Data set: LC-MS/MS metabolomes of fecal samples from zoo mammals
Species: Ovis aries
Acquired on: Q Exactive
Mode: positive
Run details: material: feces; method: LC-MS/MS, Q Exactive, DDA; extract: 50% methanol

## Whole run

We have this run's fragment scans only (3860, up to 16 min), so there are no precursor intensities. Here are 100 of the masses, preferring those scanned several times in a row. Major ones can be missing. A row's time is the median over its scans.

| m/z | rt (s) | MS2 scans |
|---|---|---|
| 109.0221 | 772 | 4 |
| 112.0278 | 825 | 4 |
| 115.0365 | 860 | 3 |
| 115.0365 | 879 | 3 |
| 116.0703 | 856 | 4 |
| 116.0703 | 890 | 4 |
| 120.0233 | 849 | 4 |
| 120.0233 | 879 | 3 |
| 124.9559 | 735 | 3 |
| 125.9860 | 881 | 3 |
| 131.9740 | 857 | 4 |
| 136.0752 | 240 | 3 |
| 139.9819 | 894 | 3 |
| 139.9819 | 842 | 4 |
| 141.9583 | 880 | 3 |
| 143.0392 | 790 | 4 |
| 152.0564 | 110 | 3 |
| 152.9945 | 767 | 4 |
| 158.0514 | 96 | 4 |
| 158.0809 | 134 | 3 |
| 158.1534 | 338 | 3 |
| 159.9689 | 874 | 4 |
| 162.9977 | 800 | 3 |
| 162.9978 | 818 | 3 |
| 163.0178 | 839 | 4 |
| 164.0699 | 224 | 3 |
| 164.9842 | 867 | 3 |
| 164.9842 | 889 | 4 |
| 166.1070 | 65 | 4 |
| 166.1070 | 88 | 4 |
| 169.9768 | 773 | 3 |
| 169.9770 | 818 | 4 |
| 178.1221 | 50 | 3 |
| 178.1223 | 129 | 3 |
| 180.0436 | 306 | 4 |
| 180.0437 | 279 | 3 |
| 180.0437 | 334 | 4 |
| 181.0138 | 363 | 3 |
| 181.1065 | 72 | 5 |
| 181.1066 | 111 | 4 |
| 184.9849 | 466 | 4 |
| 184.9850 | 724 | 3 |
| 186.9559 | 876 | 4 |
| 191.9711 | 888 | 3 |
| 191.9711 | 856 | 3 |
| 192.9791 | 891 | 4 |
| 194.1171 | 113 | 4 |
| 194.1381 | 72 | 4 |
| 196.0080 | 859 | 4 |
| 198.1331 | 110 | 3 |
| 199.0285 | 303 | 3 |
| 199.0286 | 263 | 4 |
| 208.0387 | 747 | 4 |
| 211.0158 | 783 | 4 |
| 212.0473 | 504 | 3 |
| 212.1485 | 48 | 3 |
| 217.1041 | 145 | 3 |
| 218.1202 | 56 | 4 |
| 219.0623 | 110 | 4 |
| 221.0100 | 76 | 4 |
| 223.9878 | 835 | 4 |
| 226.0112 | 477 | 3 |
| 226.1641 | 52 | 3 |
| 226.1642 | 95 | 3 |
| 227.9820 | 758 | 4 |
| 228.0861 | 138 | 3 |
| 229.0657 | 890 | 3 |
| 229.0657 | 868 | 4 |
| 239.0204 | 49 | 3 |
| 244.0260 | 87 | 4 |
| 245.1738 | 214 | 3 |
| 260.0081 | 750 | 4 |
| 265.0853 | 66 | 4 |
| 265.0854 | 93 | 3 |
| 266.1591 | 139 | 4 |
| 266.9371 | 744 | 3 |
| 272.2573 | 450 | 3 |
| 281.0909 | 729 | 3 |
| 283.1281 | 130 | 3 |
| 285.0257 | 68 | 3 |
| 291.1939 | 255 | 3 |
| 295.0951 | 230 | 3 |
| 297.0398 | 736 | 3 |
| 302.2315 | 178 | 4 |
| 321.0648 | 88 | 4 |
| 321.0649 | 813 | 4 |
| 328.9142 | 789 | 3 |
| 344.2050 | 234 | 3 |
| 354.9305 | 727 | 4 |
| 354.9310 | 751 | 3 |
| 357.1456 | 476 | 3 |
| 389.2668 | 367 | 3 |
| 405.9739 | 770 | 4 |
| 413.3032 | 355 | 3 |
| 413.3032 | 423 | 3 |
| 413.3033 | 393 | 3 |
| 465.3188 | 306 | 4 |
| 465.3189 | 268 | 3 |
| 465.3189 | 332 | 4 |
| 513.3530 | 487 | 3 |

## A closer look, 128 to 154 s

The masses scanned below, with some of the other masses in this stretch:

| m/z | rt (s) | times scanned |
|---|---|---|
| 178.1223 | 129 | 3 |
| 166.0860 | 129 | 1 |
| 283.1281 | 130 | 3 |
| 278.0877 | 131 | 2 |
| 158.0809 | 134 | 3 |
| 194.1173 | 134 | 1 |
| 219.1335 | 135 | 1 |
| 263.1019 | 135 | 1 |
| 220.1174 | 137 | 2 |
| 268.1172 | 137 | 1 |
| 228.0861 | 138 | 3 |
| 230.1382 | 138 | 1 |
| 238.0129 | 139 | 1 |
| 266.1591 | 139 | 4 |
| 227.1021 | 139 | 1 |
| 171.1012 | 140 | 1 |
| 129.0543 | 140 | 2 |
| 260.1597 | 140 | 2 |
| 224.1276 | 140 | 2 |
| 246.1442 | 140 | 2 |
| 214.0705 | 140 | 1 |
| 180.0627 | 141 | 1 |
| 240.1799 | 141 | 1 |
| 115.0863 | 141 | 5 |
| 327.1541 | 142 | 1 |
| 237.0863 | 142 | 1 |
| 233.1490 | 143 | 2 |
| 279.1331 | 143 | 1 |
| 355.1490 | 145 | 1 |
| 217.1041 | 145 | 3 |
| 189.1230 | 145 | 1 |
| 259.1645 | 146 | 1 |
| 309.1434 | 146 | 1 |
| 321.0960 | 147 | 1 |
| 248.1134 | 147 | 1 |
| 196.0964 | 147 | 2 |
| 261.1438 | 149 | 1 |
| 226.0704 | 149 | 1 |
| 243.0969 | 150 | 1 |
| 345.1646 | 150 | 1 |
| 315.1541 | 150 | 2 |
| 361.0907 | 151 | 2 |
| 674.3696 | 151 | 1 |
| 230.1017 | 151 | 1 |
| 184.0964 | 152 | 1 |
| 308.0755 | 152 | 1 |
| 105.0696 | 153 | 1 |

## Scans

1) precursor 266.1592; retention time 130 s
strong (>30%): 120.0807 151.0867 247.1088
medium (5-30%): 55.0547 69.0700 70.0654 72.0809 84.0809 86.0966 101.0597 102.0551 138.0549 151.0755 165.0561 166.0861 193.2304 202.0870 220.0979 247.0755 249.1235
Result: Fragments with one fitting formula: 120.0807 C8H10N+, 102.0551 C4H8NO2+, 101.0597 C5H9O2+, 86.0966 C5H12N+, 84.0809 C5H10N+, 72.0809 C4H10N+, 70.0654 C4H8N+, 69.0700 C5H9+, 55.0547 C4H7+. Formula: undetermined. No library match.

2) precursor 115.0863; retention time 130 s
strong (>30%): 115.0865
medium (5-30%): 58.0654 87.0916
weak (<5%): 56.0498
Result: Tentatively 1,3-Dimethyl-2-imidazolidinone, CN1CCN(C)C1=O (C5H10N2O, [M+H]+).
Possible structures for C5H10N2O [M+H]+ (probability):
0.68 1,3-Dimethyl-2-imidazolidinone, CN1CCN(C)C1=O
0.07 1-methylpiperazin-2-one, CN1CCNCC1=O
0.25 something else
Peak assignments:
56.0498 C3H6N+ (C2H5NO lost)
58.0654 C3H8N+ (C2H3NO lost)
87.0916 C4H11N2+ (CO lost)
115.0865 C5H11N2O+ precursor

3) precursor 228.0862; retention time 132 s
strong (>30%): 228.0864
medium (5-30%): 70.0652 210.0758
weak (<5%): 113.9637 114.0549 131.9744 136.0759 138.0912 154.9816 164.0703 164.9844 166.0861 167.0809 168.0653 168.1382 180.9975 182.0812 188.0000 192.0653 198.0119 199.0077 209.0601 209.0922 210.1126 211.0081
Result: The ion is C10H14NO5+. This scan alone may not settle the call.
Peak assignments:
70.0652 C4H8N+ (C6H6O5 lost)
114.0549 C5H8NO2+ (C5H6O3 lost)
136.0759 C8H10NO+ (C2H4O4 lost)
138.0912 C8H12NO+ (C2H2O4 lost)
164.0703 C9H10NO2+ (CH2O2 + H2O lost)
166.0861 C9H12NO2+ (CH2O3 lost)
168.0653 C8H10NO3+ (C2H4O2 lost)
182.0812 C9H12NO3+ (CH2O2 lost)
192.0653 C10H10NO3+ (2 H2O lost)
210.0758 C10H12NO4+ (H2O lost)
228.0864 C10H14NO5+ precursor

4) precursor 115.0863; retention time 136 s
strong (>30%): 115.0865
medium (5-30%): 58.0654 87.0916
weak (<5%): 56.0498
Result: Tentatively 1,3-Dimethyl-2-imidazolidinone, CN1CCN(C)C1=O (C5H10N2O, [M+H]+).
Possible structures for C5H10N2O [M+H]+ (probability):
0.68 1,3-Dimethyl-2-imidazolidinone, CN1CCN(C)C1=O
0.07 1-methylpiperazin-2-one, CN1CCNCC1=O
0.25 something else
Peak assignments:
56.0498 C3H6N+ (C2H5NO lost)
58.0654 C3H8N+ (C2H3NO lost)
87.0916 C4H11N2+ (CO lost)
115.0865 C5H11N2O+ precursor

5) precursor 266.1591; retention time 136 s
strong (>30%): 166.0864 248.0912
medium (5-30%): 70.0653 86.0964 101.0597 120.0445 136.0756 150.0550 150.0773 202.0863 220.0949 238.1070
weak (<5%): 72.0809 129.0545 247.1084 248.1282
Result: Best ion formula, uncertain: C11H24NO6+. The call may need more than this one scan.

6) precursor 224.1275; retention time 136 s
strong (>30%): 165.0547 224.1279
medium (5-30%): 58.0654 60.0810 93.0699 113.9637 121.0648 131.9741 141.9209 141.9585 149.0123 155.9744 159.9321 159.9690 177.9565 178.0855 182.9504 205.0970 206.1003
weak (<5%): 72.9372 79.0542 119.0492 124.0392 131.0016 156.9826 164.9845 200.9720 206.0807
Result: The ion is C12H18NO3+.

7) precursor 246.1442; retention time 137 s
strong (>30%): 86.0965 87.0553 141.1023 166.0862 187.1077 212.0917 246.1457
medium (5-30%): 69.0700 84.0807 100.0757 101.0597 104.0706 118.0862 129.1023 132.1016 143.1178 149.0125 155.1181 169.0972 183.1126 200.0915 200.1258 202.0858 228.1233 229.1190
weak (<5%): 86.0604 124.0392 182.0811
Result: Likely formula C10H19N3O4 ([M+H]+, ion C10H20N3O4+). Class: Carboxylic acids and derivatives.
Possible structures for C10H19N3O4 [M+H]+ (probability):
0.11 Asparaginyl-Isoleucine, CCC(C)C(NC(=O)C(N)CC(N)=O)C(=O)O
0.05 Asn-Leu, CC(C)CC(NC(=O)C(N)CC(N)=O)C(=O)O
0.84 something else
Peak assignments:
69.0700 C5H9+ (C5H11N3O4 lost)
84.0807 C5H10N+ (C5H10N2O4 lost)
86.0604 C4H8NO+ (C6H12N2O3 lost)
86.0965 C5H12N+ (C5H8N2O4 lost)
87.0553 C3H7N2O+ (C7H13NO3 lost)
100.0757 C5H10NO+ (C5H10N2O3 lost)
101.0597 C5H9O2+ (C5H11N3O2 lost)
104.0706 C4H10NO2+ (C6H10N2O2 lost)
118.0862 C5H12NO2+ (C5H8N2O2 lost)
124.0392 C6H6NO2+
129.1023 C6H13N2O+ (C4H7NO3 lost)
132.1016 C6H14NO2+ (C4H6N2O2 lost)
141.1023 C7H13N2O+ (C3H7NO3 lost)
143.1178 C7H15N2O+ (C3H5NO3 lost)
155.1181 C8H15N2O+ (C2H5NO3 lost)
166.0862 C9H12NO2+
169.0972 C8H13N2O2+ (C2H7NO2 lost)
182.0811 C9H12NO3+
183.1126 C9H15N2O2+ (CH5NO2 lost)
187.1077 C8H15N2O3+ (C2H5NO lost)
200.0915 C9H14NO4+ (CH6N2 lost)
229.1190 C10H17N2O4+ (NH3 lost)
246.1457 C10H20N3O4+ precursor

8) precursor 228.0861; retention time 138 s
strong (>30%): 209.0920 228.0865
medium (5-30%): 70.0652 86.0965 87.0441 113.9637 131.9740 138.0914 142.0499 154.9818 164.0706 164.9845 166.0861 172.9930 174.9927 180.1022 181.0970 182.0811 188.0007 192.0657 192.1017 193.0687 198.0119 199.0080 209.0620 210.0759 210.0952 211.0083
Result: The ion is C10H14NO5+. This scan alone may not settle the call.

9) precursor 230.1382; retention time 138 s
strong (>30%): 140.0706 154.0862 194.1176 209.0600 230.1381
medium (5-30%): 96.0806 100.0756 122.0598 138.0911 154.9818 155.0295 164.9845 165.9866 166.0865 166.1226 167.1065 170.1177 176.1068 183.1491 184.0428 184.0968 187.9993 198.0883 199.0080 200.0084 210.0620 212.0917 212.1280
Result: Best ion formula, uncertain: C11H20NO4+. The call may need more than this one scan.
Peak assignments:
96.0806 C6H10N+ (C5H10O4 lost)
100.0756 C5H10NO+ (C6H10O3 lost)
122.0598 C7H8NO+
138.0911 C8H12NO+ (C3H8O3 lost)
140.0706 C7H10NO2+ (C4H10O2 lost)
154.0862 C8H12NO2+ (C3H8O2 lost)
166.0865 C9H12NO2+
166.1226 C10H16NO+ (CH2O2 + H2O lost)
167.1065 C10H15O2+ (CH5NO2 lost)
170.1177 C9H16NO2+ (C2H4O2 lost)
176.1068 C11H14NO+ (3 H2O lost)
184.0968 C9H14NO3+ (C2H6O lost)
194.1176 C11H16NO2+ (2 H2O lost)
198.0883 C10H14O4+•
212.1280 C11H18NO3+ (H2O lost)
230.1381 C11H20NO4+ precursor

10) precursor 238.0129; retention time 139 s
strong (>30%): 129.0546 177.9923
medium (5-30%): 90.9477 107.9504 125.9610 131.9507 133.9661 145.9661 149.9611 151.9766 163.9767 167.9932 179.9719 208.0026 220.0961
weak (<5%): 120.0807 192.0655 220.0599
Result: Reads as inorganic or metal-containing ion.

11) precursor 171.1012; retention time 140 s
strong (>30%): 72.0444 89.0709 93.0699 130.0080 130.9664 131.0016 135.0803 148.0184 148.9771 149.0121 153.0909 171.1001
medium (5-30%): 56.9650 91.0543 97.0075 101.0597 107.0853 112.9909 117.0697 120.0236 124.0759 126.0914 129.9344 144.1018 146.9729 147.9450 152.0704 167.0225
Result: Best ion formula, uncertain: C9H15O3+.

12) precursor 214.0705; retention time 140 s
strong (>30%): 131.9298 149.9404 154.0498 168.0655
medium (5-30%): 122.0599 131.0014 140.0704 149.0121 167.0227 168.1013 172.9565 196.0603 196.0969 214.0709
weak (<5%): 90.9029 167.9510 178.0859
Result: Best ion formula, uncertain: C9H12NO5+. The call may need more than this one scan.

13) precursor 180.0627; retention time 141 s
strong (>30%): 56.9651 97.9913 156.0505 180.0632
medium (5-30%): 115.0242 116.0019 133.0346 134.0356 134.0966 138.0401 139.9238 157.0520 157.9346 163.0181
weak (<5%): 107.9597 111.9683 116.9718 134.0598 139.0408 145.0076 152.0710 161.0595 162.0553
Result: The ion is C7H11NNaO3+. This ion alone may not settle the call. Some main peaks are unassigned, so the spectrum may be mixed.

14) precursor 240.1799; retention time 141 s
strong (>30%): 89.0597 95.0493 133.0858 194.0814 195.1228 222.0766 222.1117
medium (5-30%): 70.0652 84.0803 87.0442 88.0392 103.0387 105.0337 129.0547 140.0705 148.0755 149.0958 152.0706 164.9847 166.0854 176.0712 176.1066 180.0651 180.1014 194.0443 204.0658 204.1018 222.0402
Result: The ion is C10H26NO5+. This scan alone may not settle the call.

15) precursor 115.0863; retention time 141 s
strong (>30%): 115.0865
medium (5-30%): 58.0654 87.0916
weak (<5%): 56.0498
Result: Tentatively 1,3-Dimethyl-2-imidazolidinone, CN1CCN(C)C1=O (C5H10N2O, [M+H]+).
Possible structures for C5H10N2O [M+H]+ (probability):
0.68 1,3-Dimethyl-2-imidazolidinone, CN1CCN(C)C1=O
0.07 1-methylpiperazin-2-one, CN1CCNCC1=O
0.25 something else
Peak assignments:
56.0498 C3H6N+ (C2H5NO lost)
58.0654 C3H8N+ (C2H3NO lost)
87.0916 C4H11N2+ (CO lost)
115.0865 C5H11N2O+ precursor

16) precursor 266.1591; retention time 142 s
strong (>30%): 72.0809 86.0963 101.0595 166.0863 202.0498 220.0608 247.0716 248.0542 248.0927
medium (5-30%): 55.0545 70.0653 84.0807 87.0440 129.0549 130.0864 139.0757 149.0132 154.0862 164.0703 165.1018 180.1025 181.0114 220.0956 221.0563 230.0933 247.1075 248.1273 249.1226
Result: Best ion formula, uncertain: C11H24NO6+. The call may need more than this one scan.

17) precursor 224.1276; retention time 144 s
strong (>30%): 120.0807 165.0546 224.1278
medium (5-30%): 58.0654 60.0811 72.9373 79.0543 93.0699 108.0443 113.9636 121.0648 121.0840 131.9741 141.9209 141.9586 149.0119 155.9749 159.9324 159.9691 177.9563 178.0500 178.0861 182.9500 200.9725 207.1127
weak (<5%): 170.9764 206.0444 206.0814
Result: Best ion formula, uncertain: C12H18NO3+.
Peak assignments:
58.0654 C3H8N+ (C9H10O3 lost)
60.0811 C3H10N+ (C9H8O3 lost)
79.0543 C6H7+ (C6H11NO3 lost)
93.0699 C7H9+ (C5H9NO3 lost)
108.0443 C6H6NO+ (C6H12O2 lost)
120.0807 C8H10N+ (C4H8O3 lost)
121.0648 C8H9O+ (C4H9NO2 lost)
165.0546 C9H9O3+ (C3H9N lost)
178.0861 C10H12NO2+ (C2H6O lost)
224.1278 C12H18NO3+ precursor

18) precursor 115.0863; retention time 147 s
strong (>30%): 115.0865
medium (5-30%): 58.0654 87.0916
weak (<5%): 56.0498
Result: Tentatively 1,3-Dimethyl-2-imidazolidinone, CN1CCN(C)C1=O (C5H10N2O, [M+H]+).
Possible structures for C5H10N2O [M+H]+ (probability):
0.68 1,3-Dimethyl-2-imidazolidinone, CN1CCN(C)C1=O
0.07 1-methylpiperazin-2-one, CN1CCNCC1=O
0.25 something else
Peak assignments:
56.0498 C3H6N+ (C2H5NO lost)
58.0654 C3H8N+ (C2H3NO lost)
87.0916 C4H11N2+ (CO lost)
115.0865 C5H11N2O+ precursor

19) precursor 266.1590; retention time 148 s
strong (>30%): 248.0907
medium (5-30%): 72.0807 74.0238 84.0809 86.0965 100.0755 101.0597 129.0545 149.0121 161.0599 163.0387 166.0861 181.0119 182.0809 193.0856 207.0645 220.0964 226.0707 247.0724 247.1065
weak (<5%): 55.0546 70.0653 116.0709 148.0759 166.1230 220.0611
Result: Best ion formula, uncertain: C11H24NO6+. This ion alone may not settle the call.

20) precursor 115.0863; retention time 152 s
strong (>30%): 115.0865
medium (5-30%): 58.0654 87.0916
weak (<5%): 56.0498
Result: Tentatively 1,3-Dimethyl-2-imidazolidinone, CN1CCN(C)C1=O (C5H10N2O, [M+H]+).
Possible structures for C5H10N2O [M+H]+ (probability):
0.68 1,3-Dimethyl-2-imidazolidinone, CN1CCN(C)C1=O
0.07 1-methylpiperazin-2-one, CN1CCNCC1=O
0.25 something else
Peak assignments:
56.0498 C3H6N+ (C2H5NO lost)
58.0654 C3H8N+ (C2H3NO lost)
87.0916 C4H11N2+ (CO lost)
115.0865 C5H11N2O+ precursor

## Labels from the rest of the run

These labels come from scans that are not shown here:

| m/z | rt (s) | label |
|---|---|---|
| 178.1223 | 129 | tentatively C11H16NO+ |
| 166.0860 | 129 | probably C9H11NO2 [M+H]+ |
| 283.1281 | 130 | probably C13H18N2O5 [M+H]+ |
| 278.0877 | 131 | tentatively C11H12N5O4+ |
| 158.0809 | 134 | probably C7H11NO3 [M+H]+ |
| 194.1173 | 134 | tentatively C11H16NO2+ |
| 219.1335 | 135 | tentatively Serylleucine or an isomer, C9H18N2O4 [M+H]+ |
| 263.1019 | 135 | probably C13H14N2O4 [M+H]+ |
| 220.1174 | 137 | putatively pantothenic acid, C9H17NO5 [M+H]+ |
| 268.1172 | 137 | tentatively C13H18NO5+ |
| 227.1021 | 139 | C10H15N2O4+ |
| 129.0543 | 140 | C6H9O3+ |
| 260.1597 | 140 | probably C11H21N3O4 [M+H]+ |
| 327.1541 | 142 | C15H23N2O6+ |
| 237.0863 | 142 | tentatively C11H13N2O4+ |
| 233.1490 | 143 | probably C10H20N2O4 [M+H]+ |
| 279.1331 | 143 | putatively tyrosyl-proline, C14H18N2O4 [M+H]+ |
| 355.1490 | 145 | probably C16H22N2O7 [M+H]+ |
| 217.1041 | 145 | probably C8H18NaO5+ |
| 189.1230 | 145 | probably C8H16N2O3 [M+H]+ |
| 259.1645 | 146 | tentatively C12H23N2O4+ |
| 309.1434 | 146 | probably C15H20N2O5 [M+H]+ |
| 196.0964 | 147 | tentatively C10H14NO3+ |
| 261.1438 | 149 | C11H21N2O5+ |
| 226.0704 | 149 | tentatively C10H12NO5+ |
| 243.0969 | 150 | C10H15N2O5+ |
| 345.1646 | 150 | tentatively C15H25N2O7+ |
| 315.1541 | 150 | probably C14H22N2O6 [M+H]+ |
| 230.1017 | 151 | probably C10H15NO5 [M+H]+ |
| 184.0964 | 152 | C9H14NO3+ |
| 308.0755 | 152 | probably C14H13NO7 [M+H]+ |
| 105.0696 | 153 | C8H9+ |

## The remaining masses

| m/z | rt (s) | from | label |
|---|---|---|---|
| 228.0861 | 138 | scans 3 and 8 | probably C10H14NO5+ |
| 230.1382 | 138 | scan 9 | tentatively C11H20NO4+ |
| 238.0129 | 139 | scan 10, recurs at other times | probably an inorganic or metal-containing ion (perhaps background, or a peak's tail) |
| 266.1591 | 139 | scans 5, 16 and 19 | tentatively C11H24NO6+ |
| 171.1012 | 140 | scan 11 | tentatively C9H15O3+ |
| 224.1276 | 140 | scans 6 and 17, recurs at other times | probably C12H18NO3+ (perhaps background, or a peak's tail) |
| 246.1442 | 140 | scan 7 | probably C10H19N3O4 [M+H]+ |
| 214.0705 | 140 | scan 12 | tentatively C9H12NO5+ |
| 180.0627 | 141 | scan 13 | probably C7H11NNaO3+ (the spectrum may be mixed) |
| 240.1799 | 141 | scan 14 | probably C10H26NO5+, in a PEG-type series, so probably a contaminant |
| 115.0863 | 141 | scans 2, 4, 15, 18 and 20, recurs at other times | tentatively 1,3-Dimethyl-2-imidazolidinone, C5H10N2O [M+H]+ (perhaps background, or a peak's tail) |
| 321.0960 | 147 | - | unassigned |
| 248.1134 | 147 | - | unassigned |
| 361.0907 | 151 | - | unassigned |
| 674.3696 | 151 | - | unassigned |